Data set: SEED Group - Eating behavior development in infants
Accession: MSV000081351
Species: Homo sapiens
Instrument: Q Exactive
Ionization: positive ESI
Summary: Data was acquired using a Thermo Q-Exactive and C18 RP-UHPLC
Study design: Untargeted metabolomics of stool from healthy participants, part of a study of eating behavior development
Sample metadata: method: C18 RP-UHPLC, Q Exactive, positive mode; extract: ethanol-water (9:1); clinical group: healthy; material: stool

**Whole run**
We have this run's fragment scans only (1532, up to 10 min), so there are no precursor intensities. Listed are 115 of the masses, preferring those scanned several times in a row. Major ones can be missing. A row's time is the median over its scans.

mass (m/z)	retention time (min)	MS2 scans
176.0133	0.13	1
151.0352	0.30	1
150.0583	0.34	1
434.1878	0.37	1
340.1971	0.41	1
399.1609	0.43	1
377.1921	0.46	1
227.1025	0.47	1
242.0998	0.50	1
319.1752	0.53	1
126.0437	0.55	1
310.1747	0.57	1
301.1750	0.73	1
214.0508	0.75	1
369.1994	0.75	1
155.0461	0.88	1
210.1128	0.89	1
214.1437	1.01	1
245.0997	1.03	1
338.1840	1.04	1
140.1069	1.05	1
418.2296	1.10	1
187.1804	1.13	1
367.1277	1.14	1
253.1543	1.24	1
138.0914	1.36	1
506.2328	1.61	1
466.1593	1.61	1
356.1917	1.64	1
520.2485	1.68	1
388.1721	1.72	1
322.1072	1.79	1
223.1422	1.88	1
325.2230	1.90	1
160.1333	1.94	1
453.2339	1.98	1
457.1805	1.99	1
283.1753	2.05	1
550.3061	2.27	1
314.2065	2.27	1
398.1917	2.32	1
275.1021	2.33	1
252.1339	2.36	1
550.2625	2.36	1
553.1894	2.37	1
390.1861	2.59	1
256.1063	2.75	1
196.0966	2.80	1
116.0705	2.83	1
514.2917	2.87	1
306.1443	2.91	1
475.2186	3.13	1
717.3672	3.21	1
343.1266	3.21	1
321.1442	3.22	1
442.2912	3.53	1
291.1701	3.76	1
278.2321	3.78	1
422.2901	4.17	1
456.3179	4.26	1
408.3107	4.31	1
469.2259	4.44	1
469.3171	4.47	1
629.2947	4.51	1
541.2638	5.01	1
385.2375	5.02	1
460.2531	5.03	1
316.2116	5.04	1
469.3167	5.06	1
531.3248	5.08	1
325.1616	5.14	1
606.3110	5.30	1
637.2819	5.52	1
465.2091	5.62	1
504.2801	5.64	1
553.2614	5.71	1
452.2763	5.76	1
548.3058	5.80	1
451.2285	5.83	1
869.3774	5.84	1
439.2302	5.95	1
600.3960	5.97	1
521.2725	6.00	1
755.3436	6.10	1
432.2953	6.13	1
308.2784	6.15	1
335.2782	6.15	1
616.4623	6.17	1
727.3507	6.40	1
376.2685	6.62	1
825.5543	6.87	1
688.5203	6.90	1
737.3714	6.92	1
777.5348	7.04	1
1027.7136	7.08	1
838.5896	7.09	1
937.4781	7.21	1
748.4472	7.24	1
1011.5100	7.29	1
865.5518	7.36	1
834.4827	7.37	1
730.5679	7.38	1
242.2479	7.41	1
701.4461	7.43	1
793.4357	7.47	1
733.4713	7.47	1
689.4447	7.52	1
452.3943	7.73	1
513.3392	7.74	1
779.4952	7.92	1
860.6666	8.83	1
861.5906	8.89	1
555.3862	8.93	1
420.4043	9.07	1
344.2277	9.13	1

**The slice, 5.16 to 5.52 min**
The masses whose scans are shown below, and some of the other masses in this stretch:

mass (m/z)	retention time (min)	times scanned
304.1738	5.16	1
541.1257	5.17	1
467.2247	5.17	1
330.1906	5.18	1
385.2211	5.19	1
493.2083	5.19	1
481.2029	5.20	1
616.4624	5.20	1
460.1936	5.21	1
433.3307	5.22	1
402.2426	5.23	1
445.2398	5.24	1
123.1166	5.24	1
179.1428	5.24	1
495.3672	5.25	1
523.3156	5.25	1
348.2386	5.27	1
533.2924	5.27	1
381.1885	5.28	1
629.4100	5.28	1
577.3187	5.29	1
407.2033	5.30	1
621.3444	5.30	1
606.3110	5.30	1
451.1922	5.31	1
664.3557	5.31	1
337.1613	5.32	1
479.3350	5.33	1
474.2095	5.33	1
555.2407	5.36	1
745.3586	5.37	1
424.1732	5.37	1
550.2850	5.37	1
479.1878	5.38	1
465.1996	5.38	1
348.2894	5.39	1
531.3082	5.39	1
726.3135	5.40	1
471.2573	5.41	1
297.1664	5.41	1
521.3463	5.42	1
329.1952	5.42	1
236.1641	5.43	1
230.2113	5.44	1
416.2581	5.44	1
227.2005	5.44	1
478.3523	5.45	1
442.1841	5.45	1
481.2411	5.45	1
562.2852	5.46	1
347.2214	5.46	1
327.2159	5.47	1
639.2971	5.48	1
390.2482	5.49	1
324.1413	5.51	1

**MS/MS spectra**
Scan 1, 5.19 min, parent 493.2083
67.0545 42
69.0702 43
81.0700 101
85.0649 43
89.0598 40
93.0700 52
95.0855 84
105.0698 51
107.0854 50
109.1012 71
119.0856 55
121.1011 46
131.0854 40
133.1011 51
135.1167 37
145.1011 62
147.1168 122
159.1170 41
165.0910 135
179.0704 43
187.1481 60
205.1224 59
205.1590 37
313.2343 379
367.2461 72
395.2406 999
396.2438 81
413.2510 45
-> Best ion formula, uncertain: C20H38NaO10S+.
Assigned peaks:
- m/z 67.0545 C5H7+
- m/z 69.0702 C5H9+
- m/z 81.0700 C6H9+
- m/z 85.0649 C5H9O+
- m/z 89.0598 C4H9O2+
- m/z 93.0700 C7H9+
- m/z 95.0855 C7H11+
- m/z 105.0698 C8H9+
- m/z 107.0854 C8H11+
- m/z 109.1012 C8H13+
- m/z 119.0856 C9H11+
- m/z 121.1011 C9H13+
- m/z 145.1011 C11H13+
- m/z 147.1168 C11H15+
- m/z 159.1170 C12H15+
- m/z 165.0910 C10H13O2+
- m/z 179.0704 C10H11O3+
- m/z 187.1481 C14H19+
- m/z 205.1224 C13H17O2+
- m/z 313.2343 C16H34NaO4+
- m/z 367.2461 C19H36NaO5+
- m/z 395.2406 C20H36NaO6+ (loss of H2O4S)
- m/z 413.2510 C20H38NaO7+ (loss of SO3)

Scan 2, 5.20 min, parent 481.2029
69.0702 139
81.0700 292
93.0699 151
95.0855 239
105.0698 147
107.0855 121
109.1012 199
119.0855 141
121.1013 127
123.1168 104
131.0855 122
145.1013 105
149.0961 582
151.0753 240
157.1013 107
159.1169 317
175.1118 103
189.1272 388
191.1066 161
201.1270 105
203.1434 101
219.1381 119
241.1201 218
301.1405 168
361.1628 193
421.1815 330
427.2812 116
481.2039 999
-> C22H34NaO10+; most likely C22H34O10 as [M+Na]+. No structure assigned. This scan alone may not settle the call.
Assigned peaks:
- m/z 69.0702 C5H9+
- m/z 81.0700 C6H9+
- m/z 93.0699 C7H9+
- m/z 95.0855 C7H11+
- m/z 105.0698 C8H9+
- m/z 107.0855 C8H11+
- m/z 109.1012 C8H13+
- m/z 119.0855 C9H11+
- m/z 121.1013 C9H13+
- m/z 123.1168 C9H15+
- m/z 131.0855 C10H11+
- m/z 145.1013 C11H13+
- m/z 149.0961 C10H13O+
- m/z 151.0753 C9H11O2+
- m/z 157.1013 C12H13+
- m/z 159.1169 C12H15+
- m/z 175.1118 C12H15O+
- m/z 189.1272 C13H17O+
- m/z 191.1066 C12H15O2+
- m/z 201.1270 C14H17O+
- m/z 203.1434 C14H19O+
- m/z 219.1381 C14H19O2+
- m/z 241.1201 C14H18NaO2+
- m/z 301.1405 C16H22NaO4+
- m/z 361.1628 C18H26NaO6+
- m/z 481.2039 precursor

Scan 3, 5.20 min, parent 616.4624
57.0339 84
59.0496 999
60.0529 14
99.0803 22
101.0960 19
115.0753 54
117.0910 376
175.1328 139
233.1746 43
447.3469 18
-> Likely PPG (10), CC(O)COC(C)COC(C)COC(C)COC(C)COC(C)COC(C)COC(C)COC(C)COC(C)CO (C30H62O11, [M+NH4]+).
Possible structures for C30H62O11 [M+NH4]+ (probability):
- PPG (10), CC(O)COC(C)COC(C)COC(C)COC(C)COC(C)COC(C)COC(C)COC(C)COC(C)CO, p=81%
- CC(O)COC(C)COC(C)COC(C)COC(C)COCC(C)OCC(C)OCC(C)OCC(C)OCC(C)O, p=6%
- none of these, p=13%
Assigned peaks:
- m/z 57.0339 C3H5O+
- m/z 59.0496 C3H7O+
- m/z 115.0753 C6H11O2+
- m/z 117.0910 C6H13O2+
- m/z 175.1328 C9H19O3+
- m/z 233.1746 C12H25O4+

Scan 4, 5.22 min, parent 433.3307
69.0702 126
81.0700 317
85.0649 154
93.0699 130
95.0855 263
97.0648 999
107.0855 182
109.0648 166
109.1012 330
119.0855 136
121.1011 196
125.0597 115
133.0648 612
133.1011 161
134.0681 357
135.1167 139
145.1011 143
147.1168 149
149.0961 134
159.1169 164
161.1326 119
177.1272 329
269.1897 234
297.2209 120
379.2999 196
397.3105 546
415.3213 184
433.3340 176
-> Ion formula C27H45O4+; adduct and structure open.
Assigned peaks:
- m/z 69.0702 C5H9+
- m/z 81.0700 C6H9+
- m/z 85.0649 C5H9O+
- m/z 93.0699 C7H9+
- m/z 95.0855 C7H11+
- m/z 97.0648 C6H9O+
- m/z 107.0855 C8H11+
- m/z 109.0648 C7H9O+
- m/z 109.1012 C8H13+
- m/z 119.0855 C9H11+
- m/z 121.1011 C9H13+
- m/z 125.0597 C7H9O2+
- m/z 133.0648 C9H9O+
- m/z 135.1167 C10H15+
- m/z 145.1011 C11H13+
- m/z 147.1168 C11H15+
- m/z 149.0961 C10H13O+
- m/z 159.1169 C12H15+
- m/z 161.1326 C12H17+
- m/z 177.1272 C12H17O+
- m/z 379.2999 C27H39O+ (loss of 3 H2O)
- m/z 397.3105 C27H41O2+ (loss of 2 H2O)
- m/z 415.3213 C27H43O3+ (loss of H2O)
- m/z 433.3340 precursor

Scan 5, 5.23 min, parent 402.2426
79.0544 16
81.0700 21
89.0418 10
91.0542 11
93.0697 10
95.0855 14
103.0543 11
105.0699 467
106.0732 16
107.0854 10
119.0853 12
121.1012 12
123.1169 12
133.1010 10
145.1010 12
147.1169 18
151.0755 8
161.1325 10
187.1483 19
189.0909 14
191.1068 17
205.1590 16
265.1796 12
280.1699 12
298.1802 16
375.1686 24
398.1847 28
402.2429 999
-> Best ion formula, uncertain: C27H32NO2+.
Assigned peaks:
- m/z 81.0700 C6H9+
- m/z 105.0699 C8H9+
- m/z 187.1483 C14H19+
- m/z 402.2429 precursor

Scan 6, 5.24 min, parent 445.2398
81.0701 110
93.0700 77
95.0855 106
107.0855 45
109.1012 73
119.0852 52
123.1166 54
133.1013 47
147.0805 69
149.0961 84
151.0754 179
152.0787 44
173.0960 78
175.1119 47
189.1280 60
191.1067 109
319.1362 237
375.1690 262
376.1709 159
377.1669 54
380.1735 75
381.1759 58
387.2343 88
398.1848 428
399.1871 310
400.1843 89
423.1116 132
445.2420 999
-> C20H38NaO9+; most likely C20H38O9 as [M+Na]+. No structure assigned. This scan alone may not settle the call.
Possible structures for C20H38O9 [M+Na]+ (probability):
- CCCCCCCC(=O)OCCOCCOCCOCCOCCOCC(=O)O, p=27%
- CCCCC(CC)C(=O)OCCOCCOCCOCCOCCOCC(=O)O, p=16%
- none of these, p=57%
Assigned peaks:
- m/z 81.0701 C6H9+
- m/z 93.0700 C7H9+
- m/z 95.0855 C7H11+
- m/z 107.0855 C8H11+
- m/z 109.1012 C8H13+
- m/z 119.0852 C9H11+
- m/z 123.1166 C9H15+
- m/z 147.0805 C10H11O+
- m/z 149.0961 C10H13O+
- m/z 151.0754 C9H11O2+
- m/z 173.0960 C12H13O+
- m/z 175.1119 C12H15O+
- m/z 189.1280 C13H17O+
- m/z 191.1067 C12H15O2+
- m/z 319.1362 C12H24NaO8+
- m/z 387.2343 C18H36NaO7+ (loss of C2H2O2)
- m/z 445.2420 precursor

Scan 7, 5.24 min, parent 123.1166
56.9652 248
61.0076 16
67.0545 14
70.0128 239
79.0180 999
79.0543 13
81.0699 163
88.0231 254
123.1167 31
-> Best ion formula, uncertain: C9H15+. Some main peaks are unassigned, so the spectrum may be mixed.

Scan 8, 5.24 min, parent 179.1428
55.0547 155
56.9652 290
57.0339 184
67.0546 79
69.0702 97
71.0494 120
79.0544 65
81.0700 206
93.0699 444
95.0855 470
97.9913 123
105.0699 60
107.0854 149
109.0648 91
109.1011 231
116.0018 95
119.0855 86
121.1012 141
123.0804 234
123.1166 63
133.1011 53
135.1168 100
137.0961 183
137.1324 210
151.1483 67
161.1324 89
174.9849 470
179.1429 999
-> Ion formula C12H19O+; adduct and structure open.
Assigned peaks:
- m/z 55.0547 C4H7+
- m/z 57.0339 C3H5O+
- m/z 67.0546 C5H7+
- m/z 69.0702 C5H9+
- m/z 71.0494 C4H7O+
- m/z 79.0544 C6H7+
- m/z 81.0700 C6H9+ (loss of C6H10O)
- m/z 93.0699 C7H9+ (loss of C5H10O)
- m/z 95.0855 C7H11+ (loss of C5H8O)
- m/z 105.0699 C8H9+ (loss of C4H10O)
- m/z 107.0854 C8H11+ (loss of C4H8O)
- m/z 109.0648 C7H9O+ (loss of C5H10)
- m/z 109.1011 C8H13+ (loss of C4H6O)
- m/z 119.0855 C9H11+ (loss of C3H8O)
- m/z 121.1012 C9H13+ (loss of C3H6O)
- m/z 123.0804 C8H11O+ (loss of C4H8)
- m/z 123.1166 C9H15+ (loss of C3H4O)
- m/z 135.1168 C10H15+ (loss of C2H4O)
- m/z 137.0961 C9H13O+ (loss of C3H6)
- m/z 137.1324 C10H17+ (loss of C2H2O)
- m/z 151.1483 C11H19+ (loss of CO)
- m/z 161.1324 C12H17+ (loss of H2O)
- m/z 179.1429 precursor

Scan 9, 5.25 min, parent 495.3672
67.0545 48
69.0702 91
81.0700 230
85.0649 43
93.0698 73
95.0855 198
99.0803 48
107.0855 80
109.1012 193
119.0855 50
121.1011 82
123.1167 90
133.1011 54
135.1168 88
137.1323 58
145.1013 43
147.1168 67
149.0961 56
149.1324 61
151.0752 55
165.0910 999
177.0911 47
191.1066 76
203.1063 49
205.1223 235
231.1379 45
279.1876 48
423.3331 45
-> C29H51O6+; most likely C29H50O6 as [M+H]+. No structure assigned.
Assigned peaks:
- m/z 67.0545 C5H7+
- m/z 69.0702 C5H9+
- m/z 81.0700 C6H9+
- m/z 85.0649 C5H9O+
- m/z 93.0698 C7H9+
- m/z 95.0855 C7H11+
- m/z 99.0803 C6H11O+
- m/z 107.0855 C8H11+
- m/z 109.1012 C8H13+
- m/z 119.0855 C9H11+
- m/z 121.1011 C9H13+
- m/z 123.1167 C9H15+
- m/z 135.1168 C10H15+
- m/z 137.1323 C10H17+
- m/z 145.1013 C11H13+
- m/z 147.1168 C11H15+
- m/z 149.0961 C10H13O+
- m/z 149.1324 C11H17+
- m/z 151.0752 C9H11O2+
- m/z 165.0910 C10H13O2+
- m/z 177.0911 C11H13O2+
- m/z 191.1066 C12H15O2+
- m/z 203.1063 C13H15O2+
- m/z 205.1223 C13H17O2+
- m/z 231.1379 C15H19O2+

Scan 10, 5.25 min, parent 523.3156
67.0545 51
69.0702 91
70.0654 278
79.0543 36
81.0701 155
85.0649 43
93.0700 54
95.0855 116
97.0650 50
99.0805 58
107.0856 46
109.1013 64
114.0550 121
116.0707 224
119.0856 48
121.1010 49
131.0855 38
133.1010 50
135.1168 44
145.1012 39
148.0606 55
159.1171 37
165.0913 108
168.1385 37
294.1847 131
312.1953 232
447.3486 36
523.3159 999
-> Small ions: 168.1385 C10H18NO+, 159.1171 C12H15+, 148.0606 C5H10NO4+, 145.1012 C11H13+, 135.1168 C10H15+, 131.0855 C10H11+, 121.1010 C9H13+, 119.0856 C9H11+, 116.0707 C5H10NO2+, 114.0550 C5H8NO2+, 109.1013 C8H13+, 107.0856 C8H11+, 99.0805 C6H11O+, 97.0650 C6H9O+, 95.0855 C7H11+, 93.0700 C7H9+, 85.0649 C5H9O+, 81.0701 C6H9+, 79.0543 C6H7+, 70.0654 C4H8N+, 69.0702 C5H9+, 67.0545 C5H7+. Formula candidates: C31H43N2O5+ 0.19.

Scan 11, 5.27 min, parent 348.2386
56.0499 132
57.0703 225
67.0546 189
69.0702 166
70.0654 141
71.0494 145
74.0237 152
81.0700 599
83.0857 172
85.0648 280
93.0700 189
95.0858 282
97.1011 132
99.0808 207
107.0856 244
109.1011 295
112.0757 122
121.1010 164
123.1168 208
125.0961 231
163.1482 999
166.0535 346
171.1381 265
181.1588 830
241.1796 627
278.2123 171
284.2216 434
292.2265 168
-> Best ion formula, uncertain: C17H34NO6+.
Assigned peaks:
- m/z 57.0703 C4H9+
- m/z 67.0546 C5H7+
- m/z 69.0702 C5H9+
- m/z 71.0494 C4H7O+
- m/z 81.0700 C6H9+
- m/z 83.0857 C6H11+
- m/z 85.0648 C5H9O+
- m/z 93.0700 C7H9+
- m/z 95.0858 C7H11+
- m/z 97.1011 C7H13+
- m/z 99.0808 C6H11O+
- m/z 107.0856 C8H11+
- m/z 109.1011 C8H13+
- m/z 121.1010 C9H13+
- m/z 123.1168 C9H15+
- m/z 125.0961 C8H13O+
- m/z 163.1482 C12H19+
- m/z 171.1381 C10H19O2+
- m/z 181.1588 C12H21O+
- m/z 241.1796 C14H25O3+
- m/z 284.2216 C16H30NO3+ (loss of CH2O2 + H2O)

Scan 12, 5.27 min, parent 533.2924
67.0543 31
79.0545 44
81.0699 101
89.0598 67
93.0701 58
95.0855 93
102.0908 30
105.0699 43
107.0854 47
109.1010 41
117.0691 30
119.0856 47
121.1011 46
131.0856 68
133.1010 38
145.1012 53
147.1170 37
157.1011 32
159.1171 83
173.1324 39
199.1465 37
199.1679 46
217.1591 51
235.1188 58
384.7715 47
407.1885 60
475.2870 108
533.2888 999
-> Small ions: 173.1324 C13H17+, 159.1171 C12H15+, 157.1011 C12H13+, 147.1170 C11H15+, 145.1012 C11H13+, 131.0856 C10H11+, 121.1011 C9H13+, 119.0856 C9H11+, 109.1010 C8H13+, 107.0854 C8H11+, 105.0699 C8H9+, 95.0855 C7H11+, 93.0701 C7H9+, 89.0598 C4H9O2+, 81.0699 C6H9+, 79.0545 C6H7+, 67.0543 C5H7+.

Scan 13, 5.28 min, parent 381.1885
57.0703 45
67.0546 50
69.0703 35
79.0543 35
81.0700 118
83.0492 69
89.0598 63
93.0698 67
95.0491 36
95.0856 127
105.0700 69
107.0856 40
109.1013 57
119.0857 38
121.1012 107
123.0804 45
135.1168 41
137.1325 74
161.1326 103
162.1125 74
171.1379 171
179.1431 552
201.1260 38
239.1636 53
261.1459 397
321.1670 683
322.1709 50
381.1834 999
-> Losses from the precursor: C2H4O2 to 321.1670. Small ions: 171.1379 C10H19O2+, 162.1125 C7H16NO3+, 161.1326 C12H17+, 137.1325 C10H17+, 135.1168 C10H15+, 123.0804 C8H11O+, 121.1012 C9H13+, 119.0857 C9H11+, 109.1013 C8H13+, 107.0856 C8H11+, 105.0700 C8H9+, 95.0856 C7H11+, 95.0491 C6H7O+, 93.0698 C7H9+, 89.0598 C4H9O2+, 83.0492 C5H7O+, 81.0700 C6H9+, 79.0543 C6H7+, 69.0703 C5H9+, 67.0546 C5H7+, 57.0703 C4H9+. Formula candidates: C18H30NaO7+ 0.27.

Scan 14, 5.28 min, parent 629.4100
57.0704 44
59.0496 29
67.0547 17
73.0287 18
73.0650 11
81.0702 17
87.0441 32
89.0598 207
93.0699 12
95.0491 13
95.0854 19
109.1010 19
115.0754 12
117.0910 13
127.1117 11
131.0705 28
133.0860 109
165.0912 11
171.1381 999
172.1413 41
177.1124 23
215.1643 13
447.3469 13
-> Ion formula C30H61O13+; adduct and structure open.
Assigned peaks:
- m/z 57.0704 C4H9+
- m/z 89.0598 C4H9O2+
- m/z 171.1381 C10H19O2+

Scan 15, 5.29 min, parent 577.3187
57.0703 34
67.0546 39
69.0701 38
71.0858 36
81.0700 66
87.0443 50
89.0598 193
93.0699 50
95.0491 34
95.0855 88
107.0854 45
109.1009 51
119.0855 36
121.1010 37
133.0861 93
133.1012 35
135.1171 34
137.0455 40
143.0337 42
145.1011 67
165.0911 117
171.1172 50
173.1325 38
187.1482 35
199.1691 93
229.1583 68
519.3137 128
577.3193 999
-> Best ion formula, uncertain: C26H50NaO12+. This scan alone may not settle the call.
Possible structures for C26H50O12 [M+Na]+ (probability):
- CCCCCCCC(=O)OCCOCCOCCOCCOCCOCCOCCOCCOCC(=O)O, p=21%
- CCCCC(CC)C(=O)OCCOCCOCCOCCOCCOCCOCCOCCOCC(=O)O, p=12%
- none of these, p=67%
Assigned peaks:
- m/z 57.0703 C4H9+
- m/z 67.0546 C5H7+
- m/z 69.0701 C5H9+
- m/z 71.0858 C5H11+
- m/z 81.0700 C6H9+
- m/z 87.0443 C4H7O2+
- m/z 89.0598 C4H9O2+
- m/z 93.0699 C7H9+
- m/z 95.0491 C6H7O+
- m/z 95.0855 C7H11+
- m/z 107.0854 C8H11+
- m/z 109.1009 C8H13+
- m/z 119.0855 C9H11+
- m/z 121.1010 C9H13+
- m/z 135.1171 C10H15+
- m/z 143.0337 C6H7O4+
- m/z 145.1011 C11H13+
- m/z 165.0911 C10H13O2+
- m/z 171.1172 C13H15+
- m/z 173.1325 C13H17+
- m/z 187.1482 C14H19+
- m/z 199.1691 C12H23O2+
- m/z 229.1583 C16H21O+
- m/z 519.3137 C24H48NaO10+ (loss of C2H2O2)
- m/z 577.3193 precursor

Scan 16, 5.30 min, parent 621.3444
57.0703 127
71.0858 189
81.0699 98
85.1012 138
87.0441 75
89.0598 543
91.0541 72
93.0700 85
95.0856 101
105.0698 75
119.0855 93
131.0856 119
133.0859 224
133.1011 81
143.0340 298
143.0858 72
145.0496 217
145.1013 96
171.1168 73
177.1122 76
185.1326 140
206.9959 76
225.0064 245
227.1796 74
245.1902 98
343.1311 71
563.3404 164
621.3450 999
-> C28H54NaO13+; most likely C28H54O13 as [M+Na]+. No structure assigned. This ion alone may not settle the call.
Assigned peaks:
- m/z 57.0703 C4H9+
- m/z 71.0858 C5H11+
- m/z 81.0699 C6H9+
- m/z 85.1012 C6H13+
- m/z 87.0441 C4H7O2+
- m/z 89.0598 C4H9O2+
- m/z 91.0541 C7H7+
- m/z 93.0700 C7H9+
- m/z 95.0856 C7H11+
- m/z 105.0698 C8H9+
- m/z 119.0855 C9H11+
- m/z 131.0856 C10H11+
- m/z 143.0340 C6H7O4+
- m/z 143.0858 C11H11+
- m/z 145.0496 C6H9O4+
- m/z 145.1013 C11H13+
- m/z 171.1168 C13H15+
- m/z 177.1122 C8H17O4+
- m/z 185.1326 C14H17+
- m/z 227.1796 C17H23+
- m/z 245.1902 C17H25O+
- m/z 621.3450 precursor

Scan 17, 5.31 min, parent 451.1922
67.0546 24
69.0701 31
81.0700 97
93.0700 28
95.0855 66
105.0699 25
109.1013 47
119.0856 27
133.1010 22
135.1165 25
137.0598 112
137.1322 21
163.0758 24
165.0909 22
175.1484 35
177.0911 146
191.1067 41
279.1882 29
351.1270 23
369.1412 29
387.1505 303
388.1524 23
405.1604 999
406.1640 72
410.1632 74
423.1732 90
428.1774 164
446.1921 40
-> Small ions: 95.0855 C7H11+, 81.0700 C6H9+.

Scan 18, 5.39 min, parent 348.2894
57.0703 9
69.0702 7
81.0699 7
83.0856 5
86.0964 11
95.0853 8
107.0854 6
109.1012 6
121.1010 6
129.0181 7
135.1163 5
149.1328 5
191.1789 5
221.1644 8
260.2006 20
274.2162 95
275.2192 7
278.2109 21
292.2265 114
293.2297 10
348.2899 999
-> Ion formula C22H38NO2+; adduct and structure open.
Assigned peaks:
- m/z 57.0703 C4H9+
- m/z 69.0702 C5H9+
- m/z 81.0699 C6H9+
- m/z 83.0856 C6H11+
- m/z 86.0964 C5H12N+
- m/z 95.0853 C7H11+
- m/z 107.0854 C8H11+
- m/z 109.1012 C8H13+
- m/z 121.1010 C9H13+
- m/z 135.1163 C10H15+
- m/z 149.1328 C11H17+
- m/z 191.1789 C14H23+
- m/z 260.2006 C17H26NO+ (loss of C5H12O)
- m/z 274.2162 C18H28NO+ (loss of C4H10O)
- m/z 278.2109 C17H28NO2+ (loss of C5H10)
- m/z 292.2265 C18H30NO2+ (loss of C4H8)
- m/z 348.2899 precursor

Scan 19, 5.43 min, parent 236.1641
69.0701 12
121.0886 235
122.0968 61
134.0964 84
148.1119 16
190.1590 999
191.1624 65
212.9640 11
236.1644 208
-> C14H22NO2+; most likely C14H21NO2 as [M+H]+. No structure assigned.
Possible structures for C14H21NO2 [M+H]+ (probability):
- 2-(2,6-dimethylanilino)-4-methylpentanoic acid, Cc1cccc(C)c1NC(CC(C)C)C(=O)O, p=11%
- 2-(3,5-dimethylanilino)-4-methylpentanoic acid, Cc1cc(C)cc(NC(CC(C)C)C(=O)O)c1, p=6%
- none of these, p=83%
Assigned peaks:
- m/z 121.0886 C8H11N+•
- m/z 122.0968 C8H12N+
- m/z 134.0964 C9H12N+
- m/z 190.1590 C13H20N+ (loss of CH2O2)
- m/z 236.1644 precursor

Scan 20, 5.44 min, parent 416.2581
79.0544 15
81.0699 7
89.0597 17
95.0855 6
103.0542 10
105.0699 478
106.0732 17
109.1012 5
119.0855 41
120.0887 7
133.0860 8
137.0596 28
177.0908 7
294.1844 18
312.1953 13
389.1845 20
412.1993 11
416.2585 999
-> Best ion formula, uncertain: C28H34NO2+.
Assigned peaks:
- m/z 105.0699 C8H9+
- m/z 119.0855 C9H11+
- m/z 137.0596 C8H9O2+
- m/z 416.2585 precursor

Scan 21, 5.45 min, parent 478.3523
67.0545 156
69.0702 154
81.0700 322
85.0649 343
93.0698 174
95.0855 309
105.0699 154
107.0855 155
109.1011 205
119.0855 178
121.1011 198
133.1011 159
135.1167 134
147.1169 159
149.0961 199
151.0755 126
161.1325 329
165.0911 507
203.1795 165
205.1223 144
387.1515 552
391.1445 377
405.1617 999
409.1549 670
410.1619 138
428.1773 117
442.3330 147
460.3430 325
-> Best ion formula, uncertain: C28H48NO5+.
Assigned peaks:
- m/z 67.0545 C5H7+
- m/z 69.0702 C5H9+
- m/z 81.0700 C6H9+
- m/z 85.0649 C5H9O+
- m/z 93.0698 C7H9+
- m/z 95.0855 C7H11+
- m/z 105.0699 C8H9+
- m/z 107.0855 C8H11+
- m/z 109.1011 C8H13+
- m/z 119.0855 C9H11+
- m/z 121.1011 C9H13+
- m/z 135.1167 C10H15+
- m/z 147.1169 C11H15+
- m/z 149.0961 C10H13O+
- m/z 151.0755 C9H11O2+
- m/z 161.1325 C12H17+
- m/z 165.0911 C10H13O2+
- m/z 203.1795 C15H23+
- m/z 205.1223 C13H17O2+
- m/z 442.3330 C28H44NO3+ (loss of 2 H2O)
- m/z 460.3430 C28H46NO4+ (loss of H2O)

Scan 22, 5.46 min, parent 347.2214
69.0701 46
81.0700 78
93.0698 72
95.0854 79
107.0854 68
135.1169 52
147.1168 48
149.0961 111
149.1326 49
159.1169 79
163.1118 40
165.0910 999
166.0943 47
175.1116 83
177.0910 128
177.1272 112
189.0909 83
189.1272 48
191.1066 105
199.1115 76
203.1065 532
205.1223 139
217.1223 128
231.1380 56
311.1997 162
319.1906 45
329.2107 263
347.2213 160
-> C21H31O4+; most likely C21H30O4 as [M+H]+. No structure assigned.
Possible structures for C21H30O4 [M+H]+ (probability):
- Cc1c(C)c2c(c(C)c1O)C=CC(C)(CCCC(C)CCC(=O)O)O2 (in silico), p=13%
- none of these, p=87%
Assigned peaks:
- m/z 69.0701 C5H9+
- m/z 81.0700 C6H9+
- m/z 93.0698 C7H9+
- m/z 95.0854 C7H11+
- m/z 107.0854 C8H11+
- m/z 135.1169 C10H15+
- m/z 147.1168 C11H15+
- m/z 149.0961 C10H13O+
- m/z 149.1326 C11H17+
- m/z 159.1169 C12H15+
- m/z 163.1118 C11H15O+
- m/z 165.0910 C10H13O2+
- m/z 175.1116 C12H15O+
- m/z 177.0910 C11H13O2+
- m/z 177.1272 C12H17O+
- m/z 189.0909 C12H13O2+
- m/z 189.1272 C13H17O+
- m/z 191.1066 C12H15O2+
- m/z 199.1115 C14H15O+
- m/z 203.1065 C13H15O2+
- m/z 205.1223 C13H17O2+
- m/z 217.1223 C14H17O2+
- m/z 231.1380 C15H19O2+
- m/z 311.1997 C21H27O2+ (loss of 2 H2O)
- m/z 319.1906 C19H27O4+ (loss of C2H4)
- m/z 329.2107 C21H29O3+ (loss of H2O)
- m/z 347.2213 precursor

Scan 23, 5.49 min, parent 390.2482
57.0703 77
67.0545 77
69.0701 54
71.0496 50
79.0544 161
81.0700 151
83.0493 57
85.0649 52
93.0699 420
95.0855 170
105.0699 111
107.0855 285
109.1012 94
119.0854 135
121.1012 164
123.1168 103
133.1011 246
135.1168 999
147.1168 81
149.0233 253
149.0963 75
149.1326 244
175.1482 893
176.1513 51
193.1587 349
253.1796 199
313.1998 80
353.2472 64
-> C19H36NO7+; most likely C19H32O7 as [M+NH4]+. No structure assigned.
Assigned peaks:
- m/z 57.0703 C4H9+
- m/z 67.0545 C5H7+
- m/z 69.0701 C5H9+
- m/z 71.0496 C4H7O+
- m/z 79.0544 C6H7+
- m/z 81.0700 C6H9+
- m/z 83.0493 C5H7O+
- m/z 85.0649 C5H9O+
- m/z 93.0699 C7H9+
- m/z 95.0855 C7H11+
- m/z 105.0699 C8H9+
- m/z 107.0855 C8H11+
- m/z 109.1012 C8H13+
- m/z 119.0854 C9H11+
- m/z 121.1012 C9H13+
- m/z 123.1168 C9H15+
- m/z 135.1168 C10H15+
- m/z 147.1168 C11H15+
- m/z 149.0233 C8H5O3+
- m/z 149.0963 C10H13O+
- m/z 149.1326 C11H17+
- m/z 175.1482 C13H19+
- m/z 193.1587 C13H21O+
- m/z 253.1796 C15H25O3+
- m/z 313.1998 C17H29O5+ (loss of C2H7NO2)

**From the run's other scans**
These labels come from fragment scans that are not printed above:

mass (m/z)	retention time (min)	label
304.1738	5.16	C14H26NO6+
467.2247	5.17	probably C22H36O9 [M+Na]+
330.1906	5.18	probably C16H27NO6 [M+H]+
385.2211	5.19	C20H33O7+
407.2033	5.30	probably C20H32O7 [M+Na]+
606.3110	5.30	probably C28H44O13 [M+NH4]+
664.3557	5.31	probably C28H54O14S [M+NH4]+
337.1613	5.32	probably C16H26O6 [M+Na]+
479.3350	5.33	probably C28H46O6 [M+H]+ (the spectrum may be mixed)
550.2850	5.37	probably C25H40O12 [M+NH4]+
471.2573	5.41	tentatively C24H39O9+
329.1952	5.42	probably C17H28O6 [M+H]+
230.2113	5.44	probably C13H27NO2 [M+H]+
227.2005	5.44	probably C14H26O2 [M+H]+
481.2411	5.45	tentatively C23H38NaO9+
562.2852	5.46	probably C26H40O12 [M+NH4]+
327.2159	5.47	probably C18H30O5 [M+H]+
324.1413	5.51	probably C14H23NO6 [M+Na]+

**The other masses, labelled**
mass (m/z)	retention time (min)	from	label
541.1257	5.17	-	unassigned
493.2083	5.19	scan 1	tentatively C20H38NaO10S+
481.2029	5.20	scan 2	probably C22H34O10 [M+Na]+
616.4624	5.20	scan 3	likely PPG (10), C30H62O11 [M+NH4]+, usually a lab contaminant
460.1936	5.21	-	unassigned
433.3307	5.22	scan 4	C27H45O4+
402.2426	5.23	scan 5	tentatively C27H32NO2+
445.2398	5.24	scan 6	probably C20H38O9 [M+Na]+
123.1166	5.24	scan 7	tentatively C9H15+ (the spectrum may be mixed)
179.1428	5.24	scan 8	C12H19O+
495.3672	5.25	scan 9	probably C29H50O6 [M+H]+
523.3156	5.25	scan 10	unassigned
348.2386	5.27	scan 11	tentatively C17H34NO6+
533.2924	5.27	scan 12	unassigned
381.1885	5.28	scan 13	unassigned
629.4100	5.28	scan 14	C30H61O13+
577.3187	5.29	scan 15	tentatively C26H50NaO12+
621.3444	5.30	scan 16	probably C28H54O13 [M+Na]+
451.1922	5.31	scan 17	unassigned
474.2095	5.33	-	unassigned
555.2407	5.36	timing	probably [M+Na]+ of the molecule that gives 550.2850 (C25H40O12)
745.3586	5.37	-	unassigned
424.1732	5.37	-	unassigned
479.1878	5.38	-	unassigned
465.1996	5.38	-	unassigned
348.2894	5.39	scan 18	C22H38NO2+
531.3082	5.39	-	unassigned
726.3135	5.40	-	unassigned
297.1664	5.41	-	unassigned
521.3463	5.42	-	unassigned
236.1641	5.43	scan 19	probably C14H21NO2 [M+H]+
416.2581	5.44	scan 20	tentatively C28H34NO2+
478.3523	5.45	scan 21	tentatively C28H48NO5+
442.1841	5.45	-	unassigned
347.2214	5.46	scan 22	probably C21H30O4 [M+H]+
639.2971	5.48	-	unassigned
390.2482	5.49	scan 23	probably C19H32O7 [M+NH4]+

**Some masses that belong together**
- At 5.37 min, 2 masses probably come from one molecule, C25H40O12: 550.2850 [M+NH4]+ and 555.2407 [M+Na]+.